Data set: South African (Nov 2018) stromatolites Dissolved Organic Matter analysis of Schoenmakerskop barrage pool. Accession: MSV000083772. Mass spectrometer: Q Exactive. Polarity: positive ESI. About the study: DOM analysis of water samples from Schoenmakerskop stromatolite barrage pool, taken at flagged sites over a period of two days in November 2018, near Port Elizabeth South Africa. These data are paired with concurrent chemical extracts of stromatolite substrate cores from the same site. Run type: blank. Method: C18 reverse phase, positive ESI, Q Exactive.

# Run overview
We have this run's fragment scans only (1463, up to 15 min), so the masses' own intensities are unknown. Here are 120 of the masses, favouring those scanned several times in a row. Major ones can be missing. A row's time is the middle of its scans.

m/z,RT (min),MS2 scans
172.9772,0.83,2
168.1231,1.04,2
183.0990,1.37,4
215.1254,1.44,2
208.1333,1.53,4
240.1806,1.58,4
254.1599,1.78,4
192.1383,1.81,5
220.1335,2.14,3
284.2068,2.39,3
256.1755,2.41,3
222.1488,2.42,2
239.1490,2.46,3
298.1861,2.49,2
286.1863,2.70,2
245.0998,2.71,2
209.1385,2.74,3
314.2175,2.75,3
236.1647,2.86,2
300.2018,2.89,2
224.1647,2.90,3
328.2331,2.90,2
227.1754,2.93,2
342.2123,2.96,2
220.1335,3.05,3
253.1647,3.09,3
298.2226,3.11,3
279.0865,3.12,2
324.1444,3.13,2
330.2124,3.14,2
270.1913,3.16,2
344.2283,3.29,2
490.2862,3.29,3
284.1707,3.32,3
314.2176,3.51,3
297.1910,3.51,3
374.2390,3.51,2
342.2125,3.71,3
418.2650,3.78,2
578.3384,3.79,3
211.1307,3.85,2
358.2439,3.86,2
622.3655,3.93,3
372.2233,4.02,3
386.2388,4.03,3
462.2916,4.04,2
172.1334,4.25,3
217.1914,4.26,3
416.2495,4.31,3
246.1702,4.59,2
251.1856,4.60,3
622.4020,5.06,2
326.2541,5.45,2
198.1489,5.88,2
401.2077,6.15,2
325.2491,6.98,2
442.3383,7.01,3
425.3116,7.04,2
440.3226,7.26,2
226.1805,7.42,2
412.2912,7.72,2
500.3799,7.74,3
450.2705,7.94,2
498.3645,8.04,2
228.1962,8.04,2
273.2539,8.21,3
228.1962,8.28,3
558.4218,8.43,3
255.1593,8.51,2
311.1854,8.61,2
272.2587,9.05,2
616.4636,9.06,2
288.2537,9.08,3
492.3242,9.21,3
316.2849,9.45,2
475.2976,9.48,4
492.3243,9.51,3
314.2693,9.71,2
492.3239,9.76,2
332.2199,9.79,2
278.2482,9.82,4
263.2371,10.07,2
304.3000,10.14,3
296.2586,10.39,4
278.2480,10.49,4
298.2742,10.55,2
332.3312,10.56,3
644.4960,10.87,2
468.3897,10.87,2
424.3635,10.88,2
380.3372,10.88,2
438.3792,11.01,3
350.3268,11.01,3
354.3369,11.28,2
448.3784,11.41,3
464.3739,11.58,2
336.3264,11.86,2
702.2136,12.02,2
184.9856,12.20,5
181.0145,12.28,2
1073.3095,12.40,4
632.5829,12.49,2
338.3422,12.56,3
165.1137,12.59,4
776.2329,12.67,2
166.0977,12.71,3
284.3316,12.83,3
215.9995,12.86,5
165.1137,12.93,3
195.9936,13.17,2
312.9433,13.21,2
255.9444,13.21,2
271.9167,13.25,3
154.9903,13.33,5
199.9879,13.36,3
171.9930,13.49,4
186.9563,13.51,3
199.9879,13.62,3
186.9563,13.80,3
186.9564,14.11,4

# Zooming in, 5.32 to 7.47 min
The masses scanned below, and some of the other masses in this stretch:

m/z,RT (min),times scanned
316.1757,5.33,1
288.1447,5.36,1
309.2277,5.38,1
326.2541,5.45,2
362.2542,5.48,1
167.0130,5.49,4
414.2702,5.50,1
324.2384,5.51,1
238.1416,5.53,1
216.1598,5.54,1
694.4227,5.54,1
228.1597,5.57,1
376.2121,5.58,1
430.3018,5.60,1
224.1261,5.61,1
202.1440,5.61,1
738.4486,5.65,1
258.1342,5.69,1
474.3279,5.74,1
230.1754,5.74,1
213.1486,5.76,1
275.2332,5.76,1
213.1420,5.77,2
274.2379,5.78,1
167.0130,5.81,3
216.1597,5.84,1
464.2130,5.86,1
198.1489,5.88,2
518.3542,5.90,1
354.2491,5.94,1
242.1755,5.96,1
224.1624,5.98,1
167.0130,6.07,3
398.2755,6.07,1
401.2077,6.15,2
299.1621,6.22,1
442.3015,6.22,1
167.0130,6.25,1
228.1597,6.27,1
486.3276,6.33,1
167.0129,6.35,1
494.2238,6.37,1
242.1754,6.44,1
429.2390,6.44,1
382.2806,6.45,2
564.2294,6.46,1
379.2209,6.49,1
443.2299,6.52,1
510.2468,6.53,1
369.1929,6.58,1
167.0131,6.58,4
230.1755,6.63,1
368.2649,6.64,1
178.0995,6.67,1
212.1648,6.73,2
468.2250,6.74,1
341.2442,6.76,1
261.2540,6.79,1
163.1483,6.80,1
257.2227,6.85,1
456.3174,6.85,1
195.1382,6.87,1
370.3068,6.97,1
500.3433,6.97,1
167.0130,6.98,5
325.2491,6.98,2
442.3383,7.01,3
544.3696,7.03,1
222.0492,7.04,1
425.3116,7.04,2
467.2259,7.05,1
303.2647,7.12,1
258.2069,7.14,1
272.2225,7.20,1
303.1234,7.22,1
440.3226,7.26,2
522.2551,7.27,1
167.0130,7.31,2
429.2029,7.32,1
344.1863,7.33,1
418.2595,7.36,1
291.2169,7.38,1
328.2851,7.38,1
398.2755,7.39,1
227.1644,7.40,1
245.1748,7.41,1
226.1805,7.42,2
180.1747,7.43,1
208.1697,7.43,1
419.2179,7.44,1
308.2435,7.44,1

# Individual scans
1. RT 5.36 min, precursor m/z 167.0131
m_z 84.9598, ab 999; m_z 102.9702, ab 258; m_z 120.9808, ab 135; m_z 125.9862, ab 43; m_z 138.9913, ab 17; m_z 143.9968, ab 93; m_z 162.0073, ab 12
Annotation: Reads as inorganic or metal-containing ion. Confidence 0.80.

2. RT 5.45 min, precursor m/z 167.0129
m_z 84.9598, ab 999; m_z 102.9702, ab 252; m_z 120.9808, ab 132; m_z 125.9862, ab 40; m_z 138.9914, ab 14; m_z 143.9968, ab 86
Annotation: Reads as inorganic or metal-containing ion. Confidence 0.80.

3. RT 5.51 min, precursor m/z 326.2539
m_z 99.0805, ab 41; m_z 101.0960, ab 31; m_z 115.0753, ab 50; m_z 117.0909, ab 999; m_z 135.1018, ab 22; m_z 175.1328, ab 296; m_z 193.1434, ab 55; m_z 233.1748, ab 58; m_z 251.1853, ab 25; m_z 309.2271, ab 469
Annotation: Precursor loses NH3 to 309.2271. Fragment formulas: 309.2271 C15H33O6+, 175.1328 C9H19O3+, 117.0909 C6H13O2+. Tentatively PPG (5), CC(O)COC(C)COC(C)COC(C)COC(C)CO or a related isomer (C15H32O6, [M+NH4]+). Confidence 0.57. Likely class: Organooxygen compounds.
Structure candidates for C15H32O6 [M+NH4]+, most likely first: PPG (5), CC(O)COC(C)COC(C)COC(C)COC(C)CO, p=33% | OCCCOCCCOCCCOCCCOCCCO, p=22% | CC(O)COCC(C)OCC(C)OCC(C)OCC(C)O (in silico), p=6% | CC(O)COC(C)COCC(C)OCC(C)OCC(C)O, p=4% | CC(O)COCC(C)OC(C)COCC(C)OC(C)CO, p=3% | something else, p=32%

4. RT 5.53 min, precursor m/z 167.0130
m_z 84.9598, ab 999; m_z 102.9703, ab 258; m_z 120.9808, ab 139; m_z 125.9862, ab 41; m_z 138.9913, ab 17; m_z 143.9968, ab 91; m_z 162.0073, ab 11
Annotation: Reads as inorganic or metal-containing ion. Confidence 0.80.

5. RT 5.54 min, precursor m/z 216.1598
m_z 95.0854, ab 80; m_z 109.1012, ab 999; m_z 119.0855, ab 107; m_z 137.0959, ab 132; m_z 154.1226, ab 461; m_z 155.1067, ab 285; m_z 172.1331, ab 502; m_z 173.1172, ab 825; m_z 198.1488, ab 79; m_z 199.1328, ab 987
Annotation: Likely formula C11H21NO3 ([M+H]+, ion C11H22NO3+). Confidence 0.89.

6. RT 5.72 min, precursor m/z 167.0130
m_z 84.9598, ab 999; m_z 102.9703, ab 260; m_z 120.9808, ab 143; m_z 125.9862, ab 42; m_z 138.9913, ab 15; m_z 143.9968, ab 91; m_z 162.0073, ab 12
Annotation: Reads as inorganic or metal-containing ion. Confidence 0.80.

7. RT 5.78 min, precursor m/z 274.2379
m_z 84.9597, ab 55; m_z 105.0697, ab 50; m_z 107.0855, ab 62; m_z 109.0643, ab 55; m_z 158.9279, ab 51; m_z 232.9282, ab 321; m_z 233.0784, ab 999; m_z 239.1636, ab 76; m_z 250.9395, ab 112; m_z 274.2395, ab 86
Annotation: No confident match or formula.

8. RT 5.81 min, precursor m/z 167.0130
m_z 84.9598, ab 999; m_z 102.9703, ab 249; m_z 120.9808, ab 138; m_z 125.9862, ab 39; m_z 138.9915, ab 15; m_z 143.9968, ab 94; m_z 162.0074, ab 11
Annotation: Reads as inorganic or metal-containing ion. Confidence 0.80.

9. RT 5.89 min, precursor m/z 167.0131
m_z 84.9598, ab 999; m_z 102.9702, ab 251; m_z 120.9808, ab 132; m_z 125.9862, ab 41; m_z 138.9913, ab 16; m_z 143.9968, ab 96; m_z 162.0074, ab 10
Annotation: Reads as inorganic or metal-containing ion. Confidence 0.80.

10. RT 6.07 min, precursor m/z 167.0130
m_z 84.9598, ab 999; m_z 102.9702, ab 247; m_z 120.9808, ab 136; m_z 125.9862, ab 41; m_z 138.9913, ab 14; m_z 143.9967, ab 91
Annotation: Reads as inorganic or metal-containing ion. Confidence 0.80.

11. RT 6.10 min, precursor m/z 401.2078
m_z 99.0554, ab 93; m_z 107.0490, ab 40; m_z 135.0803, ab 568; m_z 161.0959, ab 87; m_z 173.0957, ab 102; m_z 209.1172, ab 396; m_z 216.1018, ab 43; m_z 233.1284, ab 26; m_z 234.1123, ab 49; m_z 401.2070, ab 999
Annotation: Likely formula C22H28N2O5 ([M+H]+, ion C22H29N2O5+). Confidence 0.86. Likely class: Benzene and substituted derivatives.
Structure candidates for C22H28N2O5 [M+H]+, most likely first: CC(C)(c1ccc(OCC(O)CO)cc1)c1ccc(OCC2CN=C(N)O2)cc1 (in silico), p=9% | CC(C)(c1ccc(OCC(O)CO)cc1)c1ccc(OCC(O)CN=C=N)cc1 (in silico), p=4% | something else, p=87%

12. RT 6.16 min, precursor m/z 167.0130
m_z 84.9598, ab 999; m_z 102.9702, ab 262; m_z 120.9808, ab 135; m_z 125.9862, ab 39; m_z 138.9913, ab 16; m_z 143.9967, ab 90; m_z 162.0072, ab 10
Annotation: Reads as inorganic or metal-containing ion. Confidence 0.80.

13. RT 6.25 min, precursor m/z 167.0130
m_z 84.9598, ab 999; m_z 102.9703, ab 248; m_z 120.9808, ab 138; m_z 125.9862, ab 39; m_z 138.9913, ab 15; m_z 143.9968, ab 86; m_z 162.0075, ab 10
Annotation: Reads as inorganic or metal-containing ion. Confidence 0.80.

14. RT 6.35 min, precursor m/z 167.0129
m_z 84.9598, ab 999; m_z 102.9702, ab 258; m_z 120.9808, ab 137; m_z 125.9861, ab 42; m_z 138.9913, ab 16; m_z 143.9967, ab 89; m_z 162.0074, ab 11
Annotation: Reads as inorganic or metal-containing ion. Confidence 0.80.

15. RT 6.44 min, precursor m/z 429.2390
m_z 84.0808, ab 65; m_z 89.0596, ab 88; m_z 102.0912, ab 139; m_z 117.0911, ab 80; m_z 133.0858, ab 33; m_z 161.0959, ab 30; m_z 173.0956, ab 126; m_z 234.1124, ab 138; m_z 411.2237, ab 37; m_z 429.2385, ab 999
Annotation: Assigned product ions: 234.1124 C13H16NO3+, 173.0956 C12H13O+, 161.0959 C11H13O+, 117.0911 C6H13O2+, 102.0912 C5H12NO+, 84.0808 C5H10N+. Tentative composition C24H33N2O5+. Confidence 0.81.

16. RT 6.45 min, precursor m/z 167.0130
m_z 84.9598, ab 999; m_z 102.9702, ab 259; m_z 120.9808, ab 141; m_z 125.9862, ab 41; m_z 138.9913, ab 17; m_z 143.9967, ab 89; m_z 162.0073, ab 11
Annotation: Reads as inorganic or metal-containing ion. Confidence 0.80.

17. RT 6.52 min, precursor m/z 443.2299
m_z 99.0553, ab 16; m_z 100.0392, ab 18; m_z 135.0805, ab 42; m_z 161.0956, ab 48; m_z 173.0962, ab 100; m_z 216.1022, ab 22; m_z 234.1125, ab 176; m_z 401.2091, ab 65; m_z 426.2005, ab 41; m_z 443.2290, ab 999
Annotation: Peaks explained: 234.1125 C13H16NO3+, 173.0962 C12H13O+, 161.0956 C11H13O+, 135.0805 C9H11O+. Likely formula C23H30N4O5 ([M+H]+, ion C23H31N4O5+). Confidence 0.75.

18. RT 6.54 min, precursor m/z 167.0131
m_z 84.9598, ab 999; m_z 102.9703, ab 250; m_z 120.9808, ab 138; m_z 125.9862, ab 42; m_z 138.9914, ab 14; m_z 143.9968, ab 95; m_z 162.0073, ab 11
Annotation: Reads as inorganic or metal-containing ion. Confidence 0.80.

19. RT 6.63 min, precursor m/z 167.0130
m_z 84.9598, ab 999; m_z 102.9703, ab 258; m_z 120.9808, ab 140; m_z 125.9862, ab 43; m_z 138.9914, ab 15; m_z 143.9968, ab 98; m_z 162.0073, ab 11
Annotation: Reads as inorganic or metal-containing ion. Confidence 0.80.

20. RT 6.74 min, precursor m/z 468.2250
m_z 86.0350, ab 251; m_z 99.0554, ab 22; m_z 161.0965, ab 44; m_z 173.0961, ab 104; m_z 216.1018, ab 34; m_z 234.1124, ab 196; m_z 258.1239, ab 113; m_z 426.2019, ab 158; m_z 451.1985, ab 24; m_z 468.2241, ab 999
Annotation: Small ions: 99.0554 C4H7N2O+. Formula candidates: C24H30N5O5+, score 0.46.

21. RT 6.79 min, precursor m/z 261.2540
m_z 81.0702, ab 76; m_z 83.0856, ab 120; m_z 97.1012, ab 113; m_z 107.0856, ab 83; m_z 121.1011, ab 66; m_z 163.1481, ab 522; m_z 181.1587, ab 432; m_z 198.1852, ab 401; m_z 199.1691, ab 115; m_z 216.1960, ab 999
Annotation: Precursor loses C2H7N to 216.1960. Tentative composition C14H33N2O2+. Confidence 0.53.

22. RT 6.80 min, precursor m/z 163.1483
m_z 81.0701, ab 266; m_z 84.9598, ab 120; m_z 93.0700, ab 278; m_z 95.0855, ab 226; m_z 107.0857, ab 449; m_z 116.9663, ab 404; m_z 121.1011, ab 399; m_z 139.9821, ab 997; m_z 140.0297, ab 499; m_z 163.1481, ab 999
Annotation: Precursor loses C3H6 to 121.1011, C4H8 to 107.0857, C5H8 to 95.0855. Ion formula C12H19+; adduct and structure open. Another ion of the same compound would help confirm this.

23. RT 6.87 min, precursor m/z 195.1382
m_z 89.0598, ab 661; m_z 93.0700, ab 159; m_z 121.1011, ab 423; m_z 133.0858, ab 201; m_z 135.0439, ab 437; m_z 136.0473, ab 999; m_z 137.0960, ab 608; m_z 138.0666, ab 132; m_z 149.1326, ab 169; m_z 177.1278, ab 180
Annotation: Precursor loses H2O to 177.1278, CH2O2 to 149.1326. Peaks explained: 137.0960 C9H13O+, 121.1011 C9H13+. Ion formula C12H19O2+; adduct and structure open. Confidence 0.98.

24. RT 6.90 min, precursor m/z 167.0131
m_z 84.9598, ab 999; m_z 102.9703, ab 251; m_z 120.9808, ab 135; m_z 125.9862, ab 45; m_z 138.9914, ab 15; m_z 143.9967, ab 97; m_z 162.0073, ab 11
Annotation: Reads as inorganic or metal-containing ion. Confidence 0.80.

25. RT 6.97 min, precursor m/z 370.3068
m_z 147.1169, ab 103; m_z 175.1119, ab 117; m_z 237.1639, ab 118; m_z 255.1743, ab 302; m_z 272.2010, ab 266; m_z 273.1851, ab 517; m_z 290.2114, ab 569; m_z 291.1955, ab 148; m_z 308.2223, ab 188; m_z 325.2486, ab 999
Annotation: Precursor loses C2H7N to 325.2486. Small ions: 147.1169 C11H15+.

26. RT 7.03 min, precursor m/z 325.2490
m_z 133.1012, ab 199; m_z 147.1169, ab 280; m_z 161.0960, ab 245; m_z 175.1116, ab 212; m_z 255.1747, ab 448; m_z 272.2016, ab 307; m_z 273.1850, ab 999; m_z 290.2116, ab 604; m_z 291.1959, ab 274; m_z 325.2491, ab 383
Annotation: Precursor loses H2O + NH3 to 290.2116. Small ions: 147.1169 C11H15+, 133.1012 C10H13+. Formula candidates: C18H33N2O3+, score 0.74. If right, neutral C18H32N2O3, [M+H]+.

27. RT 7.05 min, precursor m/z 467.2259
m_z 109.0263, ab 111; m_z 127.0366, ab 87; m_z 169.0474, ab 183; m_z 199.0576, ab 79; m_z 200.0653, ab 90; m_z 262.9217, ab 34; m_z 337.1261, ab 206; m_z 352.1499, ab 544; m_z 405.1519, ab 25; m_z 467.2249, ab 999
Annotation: Tentative composition C22H36NaO9+. Another ion of the same compound would help confirm this. Confidence 0.82.

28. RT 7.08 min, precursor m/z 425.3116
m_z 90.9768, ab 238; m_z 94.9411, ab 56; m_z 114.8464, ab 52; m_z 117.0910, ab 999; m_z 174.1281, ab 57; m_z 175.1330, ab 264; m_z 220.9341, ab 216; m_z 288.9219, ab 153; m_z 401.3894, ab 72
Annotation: Likely PPG (7), CC(O)COC(C)COC(C)COC(C)COC(C)COC(C)COC(C)CO (C21H44O8, [M+H]+). Confidence 0.76. Likely class: Organooxygen compounds.
Structure candidates for C21H44O8 [M+H]+, most likely first: PPG (7), CC(O)COC(C)COC(C)COC(C)COC(C)COC(C)COC(C)CO, p=76% | CC(O)COCC(C)OCC(C)OCC(C)OCC(C)OCC(C)OCC(C)O, p=4% | something else, p=20%

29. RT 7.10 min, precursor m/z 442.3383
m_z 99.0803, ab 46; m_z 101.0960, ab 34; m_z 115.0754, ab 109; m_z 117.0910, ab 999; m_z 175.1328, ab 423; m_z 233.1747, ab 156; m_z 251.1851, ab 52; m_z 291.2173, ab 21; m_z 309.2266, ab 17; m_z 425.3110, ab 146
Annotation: Elutes with scan 28, and the two masses fit one molecule, C21H44O8, as [M+H]+ there and [M+NH4]+ here. Precursor loses NH3 to 425.3110. Likely PPG (7), CC(O)COC(C)COC(C)COC(C)COC(C)COC(C)COC(C)CO (C21H44O8, [M+NH4]+). Confidence 0.76. Likely class: Organooxygen compounds.
Structure candidates for C21H44O8 [M+NH4]+, most likely first: PPG (7), CC(O)COC(C)COC(C)COC(C)COC(C)COC(C)COC(C)CO, p=76% | CC(O)COCC(C)OCC(C)OCC(C)OCC(C)OCC(C)OCC(C)O, p=4% | something else, p=20%

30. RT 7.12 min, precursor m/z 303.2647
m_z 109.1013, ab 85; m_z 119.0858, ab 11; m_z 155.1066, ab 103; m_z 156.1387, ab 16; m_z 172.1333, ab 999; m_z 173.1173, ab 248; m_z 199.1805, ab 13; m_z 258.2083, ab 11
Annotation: Formula candidates: C16H35N2O3+, score 0.80. If right, neutral C16H34N2O3, [M+H]+. If C16H35N2O3+: assigned ions: 173.1173 C9H17O3+, 172.1333 C9H18NO2+, 155.1066 C9H15O2+.

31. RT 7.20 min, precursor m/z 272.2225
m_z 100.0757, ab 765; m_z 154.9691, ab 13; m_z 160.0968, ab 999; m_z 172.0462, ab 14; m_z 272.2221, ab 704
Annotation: Fragments: 160.0968 C7H14NO3+, 100.0757 C5H10NO+. Likely formula C15H29NO3 ([M+H]+, ion C15H30NO3+). Confidence 0.78.
Structure candidates for C15H29NO3 [M+H]+, most likely first: octyl 5-acetamidopentanoate, CCCCCCCCOC(=O)CCCCNC(C)=O, p=28% | octan-2-yl 5-acetamidopentanoate, CCCCCCC(C)OC(=O)CCCCNC(C)=O, p=6% | something else, p=66%

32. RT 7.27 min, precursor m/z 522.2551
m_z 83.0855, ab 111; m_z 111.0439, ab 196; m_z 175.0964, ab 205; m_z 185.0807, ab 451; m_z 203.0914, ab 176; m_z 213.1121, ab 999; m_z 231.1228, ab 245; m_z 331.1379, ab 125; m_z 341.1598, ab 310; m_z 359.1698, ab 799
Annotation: Tentative composition C23H40NO12+.

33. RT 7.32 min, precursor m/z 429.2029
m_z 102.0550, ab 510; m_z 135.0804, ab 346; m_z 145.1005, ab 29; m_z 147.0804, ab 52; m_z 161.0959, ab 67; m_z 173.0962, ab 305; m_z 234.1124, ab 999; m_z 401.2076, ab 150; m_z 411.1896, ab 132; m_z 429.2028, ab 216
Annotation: Precursor loses CO to 401.2076. Fragments: 401.2076 C22H29N2O5+, 234.1124 C13H16NO3+, 173.0962 C12H13O+, 161.0959 C11H13O+, 135.0804 C9H11O+, 102.0550 C4H8NO2+. Likely formula C23H28N2O6 ([M+H]+, ion C23H29N2O6+). Confidence 0.83.
Structure candidates for C23H28N2O6 [M+H]+, most likely first: CC(C)(c1ccc(OCC(O)CNC=O)cc1)c1ccc(OCC2CNC(=O)O2)cc1 (in silico), p=15% | something else, p=85%

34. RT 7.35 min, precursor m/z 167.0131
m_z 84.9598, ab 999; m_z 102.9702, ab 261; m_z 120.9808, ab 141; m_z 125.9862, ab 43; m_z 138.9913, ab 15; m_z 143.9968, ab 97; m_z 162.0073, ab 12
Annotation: Reads as inorganic or metal-containing ion. Confidence 0.80.

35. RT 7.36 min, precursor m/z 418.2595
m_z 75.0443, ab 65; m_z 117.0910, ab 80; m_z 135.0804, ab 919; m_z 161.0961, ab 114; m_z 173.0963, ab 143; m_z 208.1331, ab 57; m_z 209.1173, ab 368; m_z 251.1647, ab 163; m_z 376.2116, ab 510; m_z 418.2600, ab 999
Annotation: Ion formula C24H36NO5+; adduct and structure open. Confidence 1.00. Likely class: Benzene and substituted derivatives.

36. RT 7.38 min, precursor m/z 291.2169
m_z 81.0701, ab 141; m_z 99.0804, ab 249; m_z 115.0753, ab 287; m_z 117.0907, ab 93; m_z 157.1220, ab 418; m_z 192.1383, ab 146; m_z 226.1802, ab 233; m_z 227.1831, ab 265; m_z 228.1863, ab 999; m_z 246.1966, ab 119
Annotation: Ion formula C15H31O5+; adduct and structure open. Another ion of the same compound would help confirm this.

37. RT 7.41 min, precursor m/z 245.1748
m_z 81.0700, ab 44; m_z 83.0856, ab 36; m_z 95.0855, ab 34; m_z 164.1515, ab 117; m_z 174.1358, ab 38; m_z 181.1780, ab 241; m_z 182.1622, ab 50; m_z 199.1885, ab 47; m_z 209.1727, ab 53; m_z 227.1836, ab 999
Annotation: Tentative composition C13H25O4+. Much of the strong signal is not assigned to this ion.

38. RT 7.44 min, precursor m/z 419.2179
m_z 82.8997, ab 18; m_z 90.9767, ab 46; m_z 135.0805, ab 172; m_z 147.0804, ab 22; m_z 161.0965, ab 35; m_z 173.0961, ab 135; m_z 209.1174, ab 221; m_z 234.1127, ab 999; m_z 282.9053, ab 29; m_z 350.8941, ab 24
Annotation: Likely formula C22H27NO6 ([M+NH4]+, ion C22H31N2O6+). Confidence 0.98. Likely class: Benzene and substituted derivatives.
Structure candidates for C22H27NO6 [M+NH4]+, most likely first: CC(C)(c1ccc(OCC(O)CO)cc1)c1ccc(OCC2CNC(=O)O2)cc1 (in silico), p=19% | something else, p=81%

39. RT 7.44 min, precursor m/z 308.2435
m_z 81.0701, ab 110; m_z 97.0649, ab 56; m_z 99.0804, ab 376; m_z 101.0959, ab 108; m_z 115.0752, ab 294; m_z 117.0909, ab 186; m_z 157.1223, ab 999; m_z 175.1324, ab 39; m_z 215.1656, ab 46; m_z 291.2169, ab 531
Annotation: Fragment formulas: 291.2169 C15H31O5+, 157.1223 C9H17O2+. Likely formula C15H30O5 ([M+NH4]+, ion C15H34NO5+). Confidence 0.92.

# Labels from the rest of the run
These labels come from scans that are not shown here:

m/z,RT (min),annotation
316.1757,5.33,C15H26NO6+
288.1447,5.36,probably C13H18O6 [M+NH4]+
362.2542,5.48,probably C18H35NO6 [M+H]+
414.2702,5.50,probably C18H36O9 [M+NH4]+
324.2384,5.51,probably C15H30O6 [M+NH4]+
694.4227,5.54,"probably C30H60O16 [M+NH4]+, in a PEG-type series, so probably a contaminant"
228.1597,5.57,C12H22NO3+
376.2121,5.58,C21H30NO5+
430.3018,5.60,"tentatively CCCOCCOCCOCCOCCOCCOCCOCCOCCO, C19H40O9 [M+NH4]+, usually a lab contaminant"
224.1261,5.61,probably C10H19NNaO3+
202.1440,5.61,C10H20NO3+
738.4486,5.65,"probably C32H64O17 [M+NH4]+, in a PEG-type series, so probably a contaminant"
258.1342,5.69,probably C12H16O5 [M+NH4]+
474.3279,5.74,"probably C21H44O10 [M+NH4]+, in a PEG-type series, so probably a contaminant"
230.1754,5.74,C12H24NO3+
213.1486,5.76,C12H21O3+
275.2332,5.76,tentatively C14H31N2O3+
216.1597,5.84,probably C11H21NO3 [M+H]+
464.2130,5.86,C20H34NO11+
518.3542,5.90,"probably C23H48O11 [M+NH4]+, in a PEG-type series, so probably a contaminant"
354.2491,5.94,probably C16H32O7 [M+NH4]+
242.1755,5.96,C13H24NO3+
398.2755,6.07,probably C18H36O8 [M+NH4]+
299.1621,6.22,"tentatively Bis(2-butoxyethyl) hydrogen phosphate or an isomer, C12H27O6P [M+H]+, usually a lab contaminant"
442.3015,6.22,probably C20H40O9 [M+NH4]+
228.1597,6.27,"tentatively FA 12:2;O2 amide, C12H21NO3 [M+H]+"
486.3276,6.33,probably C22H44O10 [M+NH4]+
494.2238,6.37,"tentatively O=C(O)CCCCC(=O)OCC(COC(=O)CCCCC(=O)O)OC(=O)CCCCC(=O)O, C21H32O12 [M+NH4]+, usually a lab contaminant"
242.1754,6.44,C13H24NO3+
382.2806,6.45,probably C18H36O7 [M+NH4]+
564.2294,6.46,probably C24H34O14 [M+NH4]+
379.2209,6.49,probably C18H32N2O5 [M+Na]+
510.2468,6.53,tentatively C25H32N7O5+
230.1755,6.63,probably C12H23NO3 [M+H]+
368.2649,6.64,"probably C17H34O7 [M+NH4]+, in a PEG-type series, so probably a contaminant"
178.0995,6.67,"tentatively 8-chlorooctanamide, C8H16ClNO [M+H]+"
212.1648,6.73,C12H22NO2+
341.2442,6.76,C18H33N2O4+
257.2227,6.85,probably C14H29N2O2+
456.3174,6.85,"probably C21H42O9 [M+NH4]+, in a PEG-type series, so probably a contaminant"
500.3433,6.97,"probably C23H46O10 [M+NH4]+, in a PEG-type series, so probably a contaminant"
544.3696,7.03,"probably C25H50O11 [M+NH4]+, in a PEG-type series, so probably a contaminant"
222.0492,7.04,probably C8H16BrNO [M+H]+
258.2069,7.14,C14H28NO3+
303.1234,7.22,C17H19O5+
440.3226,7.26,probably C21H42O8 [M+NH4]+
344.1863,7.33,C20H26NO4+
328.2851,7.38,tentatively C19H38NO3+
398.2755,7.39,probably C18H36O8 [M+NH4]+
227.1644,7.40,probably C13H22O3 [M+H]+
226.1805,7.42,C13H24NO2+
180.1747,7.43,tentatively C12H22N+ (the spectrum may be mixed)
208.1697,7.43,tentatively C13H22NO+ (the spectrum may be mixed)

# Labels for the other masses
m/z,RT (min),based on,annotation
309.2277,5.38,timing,"probably [M+H]+ of the molecule that gives 326.2541 (tentatively PPG (5) or an isomer), usually a lab contaminant"
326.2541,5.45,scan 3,"tentatively PPG (5) or an isomer, C15H32O6 [M+NH4]+, usually a lab contaminant"
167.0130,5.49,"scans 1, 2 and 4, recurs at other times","probably an inorganic or metal-containing ion (perhaps background, or a peak's tail)"
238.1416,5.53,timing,probably [M+Na]+ of the molecule that gives 216.1598 (C11H21NO3)
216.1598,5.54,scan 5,probably C11H21NO3 [M+H]+
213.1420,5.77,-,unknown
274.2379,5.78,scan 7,unknown
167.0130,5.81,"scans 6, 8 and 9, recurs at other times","probably an inorganic or metal-containing ion (perhaps background, or a peak's tail)"
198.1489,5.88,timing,probably [M+H-H2O]+ of the molecule that gives 216.1597 (C11H21NO3)
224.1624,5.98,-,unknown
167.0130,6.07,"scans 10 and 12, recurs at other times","probably an inorganic or metal-containing ion (perhaps background, or a peak's tail)"
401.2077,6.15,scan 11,probably C22H28N2O5 [M+H]+
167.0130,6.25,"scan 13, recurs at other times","probably an inorganic or metal-containing ion (perhaps background, or a peak's tail)"
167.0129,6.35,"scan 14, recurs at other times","probably an inorganic or metal-containing ion (perhaps background, or a peak's tail)"
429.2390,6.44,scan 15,tentatively C24H33N2O5+
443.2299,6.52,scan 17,probably C23H30N4O5 [M+H]+
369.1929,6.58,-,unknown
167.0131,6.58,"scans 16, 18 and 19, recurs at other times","probably an inorganic or metal-containing ion (perhaps background, or a peak's tail)"
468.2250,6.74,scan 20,unknown
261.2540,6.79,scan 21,tentatively C14H33N2O2+
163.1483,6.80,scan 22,probably C12H19+
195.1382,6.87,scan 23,C12H19O2+
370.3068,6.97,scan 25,unknown
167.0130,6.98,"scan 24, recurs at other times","probably an inorganic or metal-containing ion (perhaps background, or a peak's tail)"
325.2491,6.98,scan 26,unknown
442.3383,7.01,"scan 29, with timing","probably [M+NH4]+ of the molecule that gives 425.3116 (likely PPG (7)), usually a lab contaminant"
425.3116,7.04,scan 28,"likely PPG (7), C21H44O8 [M+H]+, usually a lab contaminant"
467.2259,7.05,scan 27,tentatively C22H36NaO9+
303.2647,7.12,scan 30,unknown
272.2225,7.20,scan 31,probably C15H29NO3 [M+H]+
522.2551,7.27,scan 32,tentatively C23H40NO12+
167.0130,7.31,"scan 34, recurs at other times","probably an inorganic or metal-containing ion (perhaps background, or a peak's tail)"
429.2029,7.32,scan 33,probably C23H28N2O6 [M+H]+
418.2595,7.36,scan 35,C24H36NO5+
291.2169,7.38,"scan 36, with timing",probably [M+H]+ of the molecule that gives 308.2435 (C15H30O5)
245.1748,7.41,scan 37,tentatively C13H25O4+ (the spectrum may be mixed)
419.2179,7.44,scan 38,probably C22H27NO6 [M+NH4]+
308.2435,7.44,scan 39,probably C15H30O5 [M+NH4]+

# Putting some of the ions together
- At 5.45 min, 2 masses probably come from one molecule, tentatively PPG (5) or an isomer (C15H32O6), usually a lab contaminant: 326.2541 [M+NH4]+ and 309.2277 [M+H]+.
- At 5.54 min, 2 masses probably come from one molecule, C11H21NO3: 216.1598 [M+H]+ and 238.1416 [M+Na]+.
- At 5.84 min, 2 masses probably come from one molecule, C11H21NO3: 216.1597 [M+H]+ and 198.1489 [M+H-H2O]+.
- At 7.04 min, 2 masses probably come from one molecule, likely PPG (7) (C21H44O8), usually a lab contaminant: 425.3116 [M+H]+ and 442.3383 [M+NH4]+.
- At 7.44 min, 2 masses probably come from one molecule, C15H30O5: 308.2435 [M+NH4]+ and 291.2169 [M+H]+.